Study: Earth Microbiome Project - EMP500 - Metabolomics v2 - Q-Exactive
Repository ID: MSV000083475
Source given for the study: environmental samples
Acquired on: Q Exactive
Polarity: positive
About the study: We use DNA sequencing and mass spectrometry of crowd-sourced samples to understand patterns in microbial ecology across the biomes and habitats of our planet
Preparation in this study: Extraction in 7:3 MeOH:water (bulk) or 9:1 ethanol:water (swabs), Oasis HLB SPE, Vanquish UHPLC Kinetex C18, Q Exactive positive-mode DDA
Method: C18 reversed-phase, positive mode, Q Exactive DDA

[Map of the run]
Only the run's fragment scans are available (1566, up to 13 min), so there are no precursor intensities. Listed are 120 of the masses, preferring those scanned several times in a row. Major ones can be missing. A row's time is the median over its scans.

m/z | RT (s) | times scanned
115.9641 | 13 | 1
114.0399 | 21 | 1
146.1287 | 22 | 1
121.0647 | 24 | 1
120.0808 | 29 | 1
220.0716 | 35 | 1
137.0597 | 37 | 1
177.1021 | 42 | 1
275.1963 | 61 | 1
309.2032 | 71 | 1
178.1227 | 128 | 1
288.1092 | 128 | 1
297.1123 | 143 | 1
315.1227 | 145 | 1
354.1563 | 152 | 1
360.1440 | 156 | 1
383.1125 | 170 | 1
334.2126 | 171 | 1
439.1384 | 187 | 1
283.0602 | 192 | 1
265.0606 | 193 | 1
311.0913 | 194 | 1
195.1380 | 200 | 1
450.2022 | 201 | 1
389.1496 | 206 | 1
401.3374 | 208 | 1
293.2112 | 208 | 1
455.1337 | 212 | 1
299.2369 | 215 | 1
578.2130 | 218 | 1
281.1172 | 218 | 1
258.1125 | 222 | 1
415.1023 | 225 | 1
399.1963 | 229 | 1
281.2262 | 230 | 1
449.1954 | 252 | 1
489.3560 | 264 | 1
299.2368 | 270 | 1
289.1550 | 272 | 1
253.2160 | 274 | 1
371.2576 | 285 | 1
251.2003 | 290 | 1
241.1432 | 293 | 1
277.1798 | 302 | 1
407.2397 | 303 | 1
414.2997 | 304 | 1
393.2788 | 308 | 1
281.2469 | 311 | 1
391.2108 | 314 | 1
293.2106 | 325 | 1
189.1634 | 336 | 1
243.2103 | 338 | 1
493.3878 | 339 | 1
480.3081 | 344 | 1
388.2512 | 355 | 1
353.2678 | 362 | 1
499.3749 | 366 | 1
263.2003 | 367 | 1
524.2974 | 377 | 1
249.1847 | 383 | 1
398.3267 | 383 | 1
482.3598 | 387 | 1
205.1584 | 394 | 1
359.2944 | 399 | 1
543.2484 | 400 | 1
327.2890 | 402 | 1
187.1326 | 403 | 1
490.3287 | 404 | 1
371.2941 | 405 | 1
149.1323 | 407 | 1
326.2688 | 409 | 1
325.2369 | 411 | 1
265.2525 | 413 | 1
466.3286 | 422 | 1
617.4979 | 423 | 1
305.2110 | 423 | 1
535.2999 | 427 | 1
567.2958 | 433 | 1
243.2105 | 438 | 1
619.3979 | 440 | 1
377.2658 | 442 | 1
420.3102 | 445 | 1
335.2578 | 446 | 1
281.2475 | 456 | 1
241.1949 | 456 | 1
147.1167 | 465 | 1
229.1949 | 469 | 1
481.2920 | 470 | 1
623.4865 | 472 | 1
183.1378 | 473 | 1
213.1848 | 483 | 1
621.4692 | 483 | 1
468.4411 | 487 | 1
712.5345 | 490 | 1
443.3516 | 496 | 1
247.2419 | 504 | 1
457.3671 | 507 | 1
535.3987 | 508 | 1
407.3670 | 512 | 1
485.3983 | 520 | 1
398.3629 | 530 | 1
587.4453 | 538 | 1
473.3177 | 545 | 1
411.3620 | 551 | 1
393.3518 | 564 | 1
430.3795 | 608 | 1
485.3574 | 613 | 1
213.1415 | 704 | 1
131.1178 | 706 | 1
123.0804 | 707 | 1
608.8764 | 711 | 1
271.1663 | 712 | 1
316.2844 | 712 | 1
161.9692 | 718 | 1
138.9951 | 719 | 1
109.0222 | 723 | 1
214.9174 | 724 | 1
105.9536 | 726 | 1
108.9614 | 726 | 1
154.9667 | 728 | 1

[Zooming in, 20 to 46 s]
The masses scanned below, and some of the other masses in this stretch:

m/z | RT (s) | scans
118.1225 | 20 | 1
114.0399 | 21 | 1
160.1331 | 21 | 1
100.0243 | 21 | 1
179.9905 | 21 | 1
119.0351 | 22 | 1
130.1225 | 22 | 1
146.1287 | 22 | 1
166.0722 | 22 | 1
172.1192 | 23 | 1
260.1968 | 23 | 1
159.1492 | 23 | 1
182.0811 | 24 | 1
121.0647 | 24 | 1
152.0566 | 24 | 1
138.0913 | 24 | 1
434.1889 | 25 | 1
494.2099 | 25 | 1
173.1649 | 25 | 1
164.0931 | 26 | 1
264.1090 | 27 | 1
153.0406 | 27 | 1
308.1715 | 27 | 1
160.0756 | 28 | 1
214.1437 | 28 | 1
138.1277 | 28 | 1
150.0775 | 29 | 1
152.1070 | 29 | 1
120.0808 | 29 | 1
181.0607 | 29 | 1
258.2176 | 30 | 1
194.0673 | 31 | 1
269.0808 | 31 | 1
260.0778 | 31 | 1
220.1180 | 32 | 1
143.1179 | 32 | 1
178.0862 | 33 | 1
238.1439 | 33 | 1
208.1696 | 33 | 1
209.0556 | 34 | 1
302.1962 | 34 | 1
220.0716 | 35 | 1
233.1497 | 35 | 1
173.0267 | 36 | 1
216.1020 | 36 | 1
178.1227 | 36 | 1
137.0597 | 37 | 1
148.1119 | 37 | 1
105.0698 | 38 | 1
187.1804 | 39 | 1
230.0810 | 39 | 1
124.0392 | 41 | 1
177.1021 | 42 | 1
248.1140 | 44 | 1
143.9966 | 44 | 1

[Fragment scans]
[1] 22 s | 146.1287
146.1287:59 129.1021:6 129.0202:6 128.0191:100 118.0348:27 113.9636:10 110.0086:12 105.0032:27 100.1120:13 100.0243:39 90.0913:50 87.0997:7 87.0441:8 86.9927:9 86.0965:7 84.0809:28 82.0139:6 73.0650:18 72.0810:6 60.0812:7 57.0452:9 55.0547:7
Ion formula probably C6H16N3O+.

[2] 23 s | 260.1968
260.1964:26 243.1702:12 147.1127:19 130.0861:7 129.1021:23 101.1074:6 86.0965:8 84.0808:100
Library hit: H-Lys-Leu-OH; C12H25N3O3; [M+H]+; CC(C)CC(NC(=O)C(N)CCCCN)C(=O)O. Ambiguous: Lysyl-Isoleucine (CCC(C)C(NC(=O)C(N)CCCCN)C(=O)O) fits too.
Peaks: 84.0808 = C5H10N+ (C7H16N2O3 lost); 86.0965 = C5H12N+ (C7H14N2O3 lost); 101.1074 = C5H13N2+ (C7H13NO3 lost); 129.1021 = C6H13N2O+ (C6H13NO2 lost); 130.0861 = C6H12NO2+ (C6H14N2O lost); 243.1702 = C12H23N2O3+ (NH3 lost); 260.1964 = precursor

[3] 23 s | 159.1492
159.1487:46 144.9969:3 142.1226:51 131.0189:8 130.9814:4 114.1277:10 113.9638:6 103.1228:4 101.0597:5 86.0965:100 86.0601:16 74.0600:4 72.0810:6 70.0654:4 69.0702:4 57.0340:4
Level 3: C8H18N2O | [M+H]+ | C3:0 Cadaverine or isomer | CCC(=O)NCCCCCN.
Peaks: 57.0340 = C3H5O+ (C5H14N2 lost); 69.0702 = C5H9+ (C3H10N2O lost); 74.0600 = C3H8NO+ (C5H11N lost); 86.0601 = C4H8NO+ (C4H11N lost); 86.0965 = C5H12N+ (C3H7NO lost); 103.1228 = C5H15N2+ (C3H4O lost); 142.1226 = C8H16NO+ (NH3 lost); 159.1487 = precursor

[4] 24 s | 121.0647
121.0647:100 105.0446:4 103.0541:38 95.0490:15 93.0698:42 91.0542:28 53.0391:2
Composition C8H9O+; not identified further.
Peaks: 91.0542 = C7H7+ (CH2O lost); 93.0698 = C7H9+ (CO lost); 95.0490 = C6H7O+ (C2H2 lost); 103.0541 = C8H7+ (H2O lost); 121.0647 = precursor

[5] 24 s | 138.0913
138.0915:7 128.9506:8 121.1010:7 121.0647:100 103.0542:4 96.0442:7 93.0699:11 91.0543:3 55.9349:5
Composition C8H12NO+; not identified further.
Peaks: 93.0699 = C7H9+ (CH3NO lost); 96.0442 = C5H6NO+ (C3H6 lost); 121.0647 = C8H9O+ (NH3 lost); 138.0915 = precursor

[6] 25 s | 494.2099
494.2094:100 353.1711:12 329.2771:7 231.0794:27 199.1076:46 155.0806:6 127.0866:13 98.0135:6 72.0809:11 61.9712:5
By mass alone: 127.0866 C6H11N2O+, 72.0809 C4H10N+.

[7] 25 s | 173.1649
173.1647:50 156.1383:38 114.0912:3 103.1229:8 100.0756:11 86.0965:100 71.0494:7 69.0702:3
Ion C9H21N2O+, likely [M+H]+ of C9H20N2O; structure open.
Peaks: 71.0494 = C4H7O+ (C5H14N2 lost); 86.0965 = C5H12N+ (C4H9NO lost); 100.0756 = C5H10NO+ (C4H11N lost); 103.1229 = C5H15N2+ (C4H6O lost); 156.1383 = C9H18NO+ (NH3 lost); 173.1647 = precursor
Ranked candidates for C9H20N2O [M+H]+: N-(5-aminopentyl)butanamide, CCCC(=O)NCCCCCN (in silico) 0.11; N-(5-aminopentyl)-2-methylpropanamide, CC(C)C(=O)NCCCCCN 0.05; other 0.84

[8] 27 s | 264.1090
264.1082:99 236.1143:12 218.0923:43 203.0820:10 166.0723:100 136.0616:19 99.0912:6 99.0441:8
Ion C11H14N5O3+, likely [M+H]+ of C11H13N5O3; structure open.
Peaks: 99.0441 = C5H7O2+ (C6H7N5O lost); 99.0912 = C5H11N2+ (C6H3N3O3 lost); 136.0616 = C5H6N5+ (C6H8O3 lost); 166.0723 = C6H8N5O+ (C5H6O2 lost); 236.1143 = C10H14N5O2+ (CO lost); 264.1082 = precursor

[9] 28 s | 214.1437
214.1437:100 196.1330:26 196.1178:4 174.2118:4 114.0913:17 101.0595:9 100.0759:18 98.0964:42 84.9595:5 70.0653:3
Composition C11H20NO3+; not identified further.
Peaks: 70.0653 = C4H8N+ (C7H12O3 lost); 98.0964 = C6H12N+ (C5H8O3 lost); 100.0759 = C5H10NO+ (C6H10O2 lost); 101.0595 = C5H9O2+ (C6H11NO lost); 114.0913 = C6H12NO+ (C5H8O2 lost); 196.1330 = C11H18NO2+ (H2O lost); 214.1437 = precursor

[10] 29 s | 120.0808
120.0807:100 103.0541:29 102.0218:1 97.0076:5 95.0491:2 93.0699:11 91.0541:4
Composition C8H10N+; not identified further.
Peaks: 91.0541 = C7H7+ (CH3N lost); 93.0699 = C7H9+ (HCN lost); 103.0541 = C8H7+ (NH3 lost); 120.0807 = precursor

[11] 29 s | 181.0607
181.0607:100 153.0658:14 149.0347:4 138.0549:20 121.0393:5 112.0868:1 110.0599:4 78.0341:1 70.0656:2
Composition C8H9N2O3+; not identified further.
Peaks: 78.0341 = C5H4N+ (C3H5NO3 lost); 110.0599 = C6H8NO+ (C2HNO2 lost); 121.0393 = C6H5N2O+ (C2H4O2 lost); 138.0549 = C7H8NO2+ (HNCO lost); 149.0347 = C7H5N2O2+ (CH4O lost); 153.0658 = C7H9N2O2+ (CO lost); 181.0607 = precursor

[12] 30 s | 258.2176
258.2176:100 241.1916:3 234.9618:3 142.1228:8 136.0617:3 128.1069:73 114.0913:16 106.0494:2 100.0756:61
Ion C13H28N3O2+, likely [M+H]+ of C13H27N3O2; structure open.
Peaks: 100.0756 = C5H10NO+ (C8H18N2O lost); 114.0913 = C6H12NO+ (C7H16N2O lost); 128.1069 = C7H14NO+ (C6H14N2O lost); 142.1228 = C8H16NO+ (C5H12N2O lost); 241.1916 = C13H25N2O2+ (NH3 lost); 258.2176 = precursor
Ranked candidates for C13H27N3O2 [M+H]+: CCCC(=O)NCCCCNCCCNC(C)=O (in silico) 0.12; CCCC(=O)NCCCNCCCCNC(C)=O (in silico) 0.07; other 0.81

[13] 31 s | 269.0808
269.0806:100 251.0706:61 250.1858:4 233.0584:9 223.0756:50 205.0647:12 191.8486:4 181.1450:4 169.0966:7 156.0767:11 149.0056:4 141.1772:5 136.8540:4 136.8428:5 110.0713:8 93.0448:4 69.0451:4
Losses from the precursor: H2O to 251.0706, CH2O2 to 223.0756, CH2O2 + H2O to 205.0647. Formula candidates: C16H13O4+, score 0.98. Assuming C16H13O4+: assigned ions: 251.0706 C16H11O3+, 223.0756 C15H11O2+, 205.0647 C15H9O+.

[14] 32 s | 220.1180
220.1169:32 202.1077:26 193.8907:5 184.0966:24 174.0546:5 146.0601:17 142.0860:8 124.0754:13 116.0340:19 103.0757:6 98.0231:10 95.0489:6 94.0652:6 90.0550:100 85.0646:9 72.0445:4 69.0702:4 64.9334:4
C9H17NO5, seen as [M+H]+. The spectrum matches pantothenic acid, CC(C)(CO)C(O)C(=O)NCCC(=O)O (MSI level 2).
Peaks: 69.0702 = C5H9+ (C4H9NO5 lost); 72.0445 = C3H6NO+ (C6H12O4 lost); 85.0646 = C5H9O+ (C4H9NO4 lost); 90.0550 = C3H8NO2+ (C6H10O3 lost); 95.0489 = C6H7O+; 98.0231 = C4H4NO2+; 103.0757 = C5H11O2+ (piece *C(O)C(C)(C)CO); 116.0340 = C4H6NO3+ (piece *C(=O)NCCC(=O)O); 124.0754 = C7H10NO+; 142.0860 = C7H12NO2+ (C2H6O3 lost); 184.0966 = C9H14NO3+ (2 H2O lost); 202.1077 = C9H16NO4+ (H2O lost); 220.1169 = precursor

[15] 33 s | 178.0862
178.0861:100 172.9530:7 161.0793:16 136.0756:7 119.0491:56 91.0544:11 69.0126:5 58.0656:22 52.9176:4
Composition C10H12NO2+; not identified further.
Peaks: 58.0656 = C3H8N+ (C7H4O2 lost); 91.0544 = C7H7+ (C3H5NO2 lost); 119.0491 = C8H7O+ (C2H5NO lost); 136.0756 = C8H10NO+ (C2H2O lost); 178.0861 = precursor
Ranked candidates for C10H13NO3 [M+H-H2O]+: N-Acetyldopamine, CC(=O)NCCc1ccc(O)c(O)c1 0.28; other 0.72

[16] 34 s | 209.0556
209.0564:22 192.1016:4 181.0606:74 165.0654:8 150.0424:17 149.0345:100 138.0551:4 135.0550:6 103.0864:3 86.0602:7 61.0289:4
Ion formula probably C9H9N2O4+.
Peaks: 135.0550 = C7H7N2O+ (C2H2O3 lost); 149.0345 = C7H5N2O2+ (C2H4O2 lost); 150.0424 = C7H6N2O2+•; 165.0654 = C8H9N2O2+ (CO2 lost); 181.0606 = C8H9N2O3+ (CO lost); 209.0564 = precursor

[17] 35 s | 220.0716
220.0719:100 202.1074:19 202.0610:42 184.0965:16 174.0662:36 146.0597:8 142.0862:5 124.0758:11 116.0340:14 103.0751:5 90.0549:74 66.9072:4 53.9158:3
Ion C10H10N3O3+, likely [M+H]+ of C10H9N3O3; structure open.
Peaks: 116.0340 = C4H6NO3+ (C6H4N2 lost); 124.0758 = C7H10NO+ (C3N2O2 lost); 146.0597 = C9H8NO+ (CH2N2O2 lost); 174.0662 = C9H8N3O+ (CH2O2 lost); 202.0610 = C10H8N3O2+ (H2O lost); 220.0719 = precursor

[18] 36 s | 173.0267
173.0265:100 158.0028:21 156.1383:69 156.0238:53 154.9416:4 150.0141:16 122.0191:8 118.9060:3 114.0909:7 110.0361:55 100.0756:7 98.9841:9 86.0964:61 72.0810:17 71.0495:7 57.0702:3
By mass alone: 71.0495 C4H7O+.

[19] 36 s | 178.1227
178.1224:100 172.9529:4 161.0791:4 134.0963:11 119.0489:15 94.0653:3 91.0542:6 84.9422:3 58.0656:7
Composition C11H16NO+; not identified further.
Peaks: 58.0656 = C3H8N+ (C8H8O lost); 91.0542 = C7H7+ (C4H9NO lost); 94.0653 = C6H8N+ (C5H8O lost); 119.0489 = C8H7O+ (C3H9N lost); 134.0963 = C9H12N+ (C2H4O lost); 178.1224 = precursor
Ranked candidates: Phenmetrazine, CC1NCCOC1c1ccccc1 as [M+H]+ 0.36; [(E)-2-(4-hydroxyphenyl)ethenyl]-trimethylazanium, C[N+](C)(C)C=Cc1ccc(O)cc1 as [M]+ 0.03; other 0.61

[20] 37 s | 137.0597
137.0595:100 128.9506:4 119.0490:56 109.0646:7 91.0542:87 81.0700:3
Ion C8H9O2+, likely [M+H]+ of C8H8O2; structure open.
Peaks: 91.0542 = C7H7+ (CH2O2 lost); 109.0646 = C7H9O+ (CO lost); 119.0490 = C8H7O+ (H2O lost); 137.0595 = precursor
Ranked candidates for C8H8O2 [M+H]+: Phenylacetic acid, O=C(O)Cc1ccccc1 0.42; 2'-Hydroxyacetophenone, CC(=O)c1ccccc1O 0.05; 3,4-Dihydroxystyrene, C=Cc1ccc(O)c(O)c1 0.04; other 0.49

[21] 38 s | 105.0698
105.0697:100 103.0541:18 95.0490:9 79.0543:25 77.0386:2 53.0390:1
Composition C8H9+; not identified further.

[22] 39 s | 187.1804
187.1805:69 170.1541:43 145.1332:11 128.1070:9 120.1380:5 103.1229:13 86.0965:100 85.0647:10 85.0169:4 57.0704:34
Ion C10H23N2O+, likely [M+H]+ of C10H22N2O; structure open.
Peaks: 57.0704 = C4H9+ (C6H14N2O lost); 85.0647 = C5H9O+ (C5H14N2 lost); 86.0965 = C5H12N+ (C5H11NO lost); 103.1229 = C5H15N2+ (C5H8O lost); 128.1070 = C7H14NO+ (C3H9N lost); 145.1332 = C7H17N2O+ (C3H6 lost); 170.1541 = C10H20NO+ (NH3 lost); 187.1805 = precursor
Ranked candidates for C10H22N2O [M+H]+: C5:0 Cadaverine, CCCCC(=O)NCCCCCN (in silico) 0.06; N-(5-aminopentyl)-3-methylbutanamide, CC(C)CC(=O)NCCCCCN (in silico) 0.05; other 0.89

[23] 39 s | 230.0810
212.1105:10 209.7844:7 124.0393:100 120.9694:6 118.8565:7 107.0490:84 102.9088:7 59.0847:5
Ion C13H12NO3+, likely [M+H]+ of C13H11NO3; structure open.
Peaks: 107.0490 = C7H7O+ (C6H5NO2 lost); 124.0393 = C6H6NO2+ (C7H6O lost)
Ranked candidates for C13H11NO3 [M+H]+: O=C(OCc1cccc(O)c1)c1cccnc1 (in silico) 0.12; 5-[(4-hydroxyphenyl)methoxy]pyridine-2-carbaldehyde, O=Cc1ccc(OCc2ccc(O)cc2)cn1 0.04; O=C(OCc1ccc(O)cc1)c1cccnc1 (in silico) 0.03; other 0.81

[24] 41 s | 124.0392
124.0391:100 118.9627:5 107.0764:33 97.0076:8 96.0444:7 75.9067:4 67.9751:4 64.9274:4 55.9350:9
Ion formula probably C6H6NO2+. May be an in-source fragment.

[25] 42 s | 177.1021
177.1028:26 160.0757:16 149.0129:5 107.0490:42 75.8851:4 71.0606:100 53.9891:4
Ion C10H13N2O+, likely [M+H]+ of C10H12N2O; structure open.
Peaks: 71.0606 = C3H7N2+ (C7H6O lost); 107.0490 = C7H7O+ (C3H6N2 lost); 160.0757 = C10H10NO+ (NH3 lost); 177.1028 = precursor

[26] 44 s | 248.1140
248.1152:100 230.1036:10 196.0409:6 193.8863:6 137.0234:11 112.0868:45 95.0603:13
Ion formula probably C11H14N5O2+.
Peaks: 95.0603 = C5H7N2+ (C6H7N3O2 lost); 112.0868 = C5H10N3+ (C6H4N2O2 lost); 230.1036 = C11H12N5O+ (H2O lost); 248.1152 = precursor
Ranked candidates for C11H13N5O2 [M+H]+: CC(=O)c1cc(C(=O)NCCc2cnc[nH]2)[nH]n1 (in silico) 0.12; other 0.88

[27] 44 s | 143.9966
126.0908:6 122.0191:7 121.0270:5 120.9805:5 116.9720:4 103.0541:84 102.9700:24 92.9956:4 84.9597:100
Reads as inorganic or metal-containing ion. This scan alone may not settle the call.

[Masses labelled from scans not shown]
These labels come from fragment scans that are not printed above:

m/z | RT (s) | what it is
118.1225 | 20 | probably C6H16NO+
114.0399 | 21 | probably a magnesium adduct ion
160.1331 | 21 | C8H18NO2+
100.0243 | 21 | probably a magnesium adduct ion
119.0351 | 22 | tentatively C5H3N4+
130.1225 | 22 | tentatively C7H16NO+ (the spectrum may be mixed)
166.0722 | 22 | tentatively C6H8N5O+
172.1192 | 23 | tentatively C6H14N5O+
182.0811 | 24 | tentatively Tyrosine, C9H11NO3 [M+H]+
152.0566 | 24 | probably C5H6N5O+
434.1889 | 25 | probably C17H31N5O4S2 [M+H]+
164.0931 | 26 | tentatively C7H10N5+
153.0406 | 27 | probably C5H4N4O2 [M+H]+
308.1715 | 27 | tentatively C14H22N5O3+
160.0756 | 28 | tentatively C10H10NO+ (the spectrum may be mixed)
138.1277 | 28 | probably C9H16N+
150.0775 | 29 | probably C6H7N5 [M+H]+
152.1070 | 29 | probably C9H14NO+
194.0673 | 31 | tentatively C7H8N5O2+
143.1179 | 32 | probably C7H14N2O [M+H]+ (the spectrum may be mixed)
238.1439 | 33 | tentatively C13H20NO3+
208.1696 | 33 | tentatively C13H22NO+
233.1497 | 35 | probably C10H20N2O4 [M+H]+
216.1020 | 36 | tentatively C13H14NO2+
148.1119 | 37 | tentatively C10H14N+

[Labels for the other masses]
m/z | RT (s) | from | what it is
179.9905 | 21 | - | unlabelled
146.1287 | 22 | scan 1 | tentatively C6H16N3O+
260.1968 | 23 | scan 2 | putatively H-Lys-Leu-OH or an isomer, C12H25N3O3 [M+H]+
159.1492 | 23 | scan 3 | tentatively C3:0 Cadaverine or an isomer, C8H18N2O [M+H]+
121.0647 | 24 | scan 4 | C8H9O+
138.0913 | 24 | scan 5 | C8H12NO+
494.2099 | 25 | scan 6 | unlabelled
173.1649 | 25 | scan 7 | probably C9H20N2O [M+H]+
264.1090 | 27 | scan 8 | probably C11H13N5O3 [M+H]+
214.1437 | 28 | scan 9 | C11H20NO3+
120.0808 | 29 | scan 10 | C8H10N+
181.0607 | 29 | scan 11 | C8H9N2O3+
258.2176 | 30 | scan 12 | probably C13H27N3O2 [M+H]+
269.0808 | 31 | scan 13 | unlabelled
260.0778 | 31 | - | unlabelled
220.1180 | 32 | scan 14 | putatively pantothenic acid, C9H17NO5 [M+H]+
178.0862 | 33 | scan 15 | C10H12NO2+
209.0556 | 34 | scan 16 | tentatively C9H9N2O4+
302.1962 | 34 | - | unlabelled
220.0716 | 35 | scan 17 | probably C10H9N3O3 [M+H]+
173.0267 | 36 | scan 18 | unlabelled
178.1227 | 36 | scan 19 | C11H16NO+
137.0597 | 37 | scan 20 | probably C8H8O2 [M+H]+
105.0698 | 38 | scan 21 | probably C8H9+
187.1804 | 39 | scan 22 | probably C10H22N2O [M+H]+
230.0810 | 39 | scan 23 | probably C13H11NO3 [M+H]+
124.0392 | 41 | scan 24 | tentatively C6H6NO2+
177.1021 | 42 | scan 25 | probably C10H12N2O [M+H]+
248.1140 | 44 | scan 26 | tentatively C11H14N5O2+
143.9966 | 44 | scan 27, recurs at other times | probably an inorganic or metal-containing ion (perhaps background, or a peak's tail)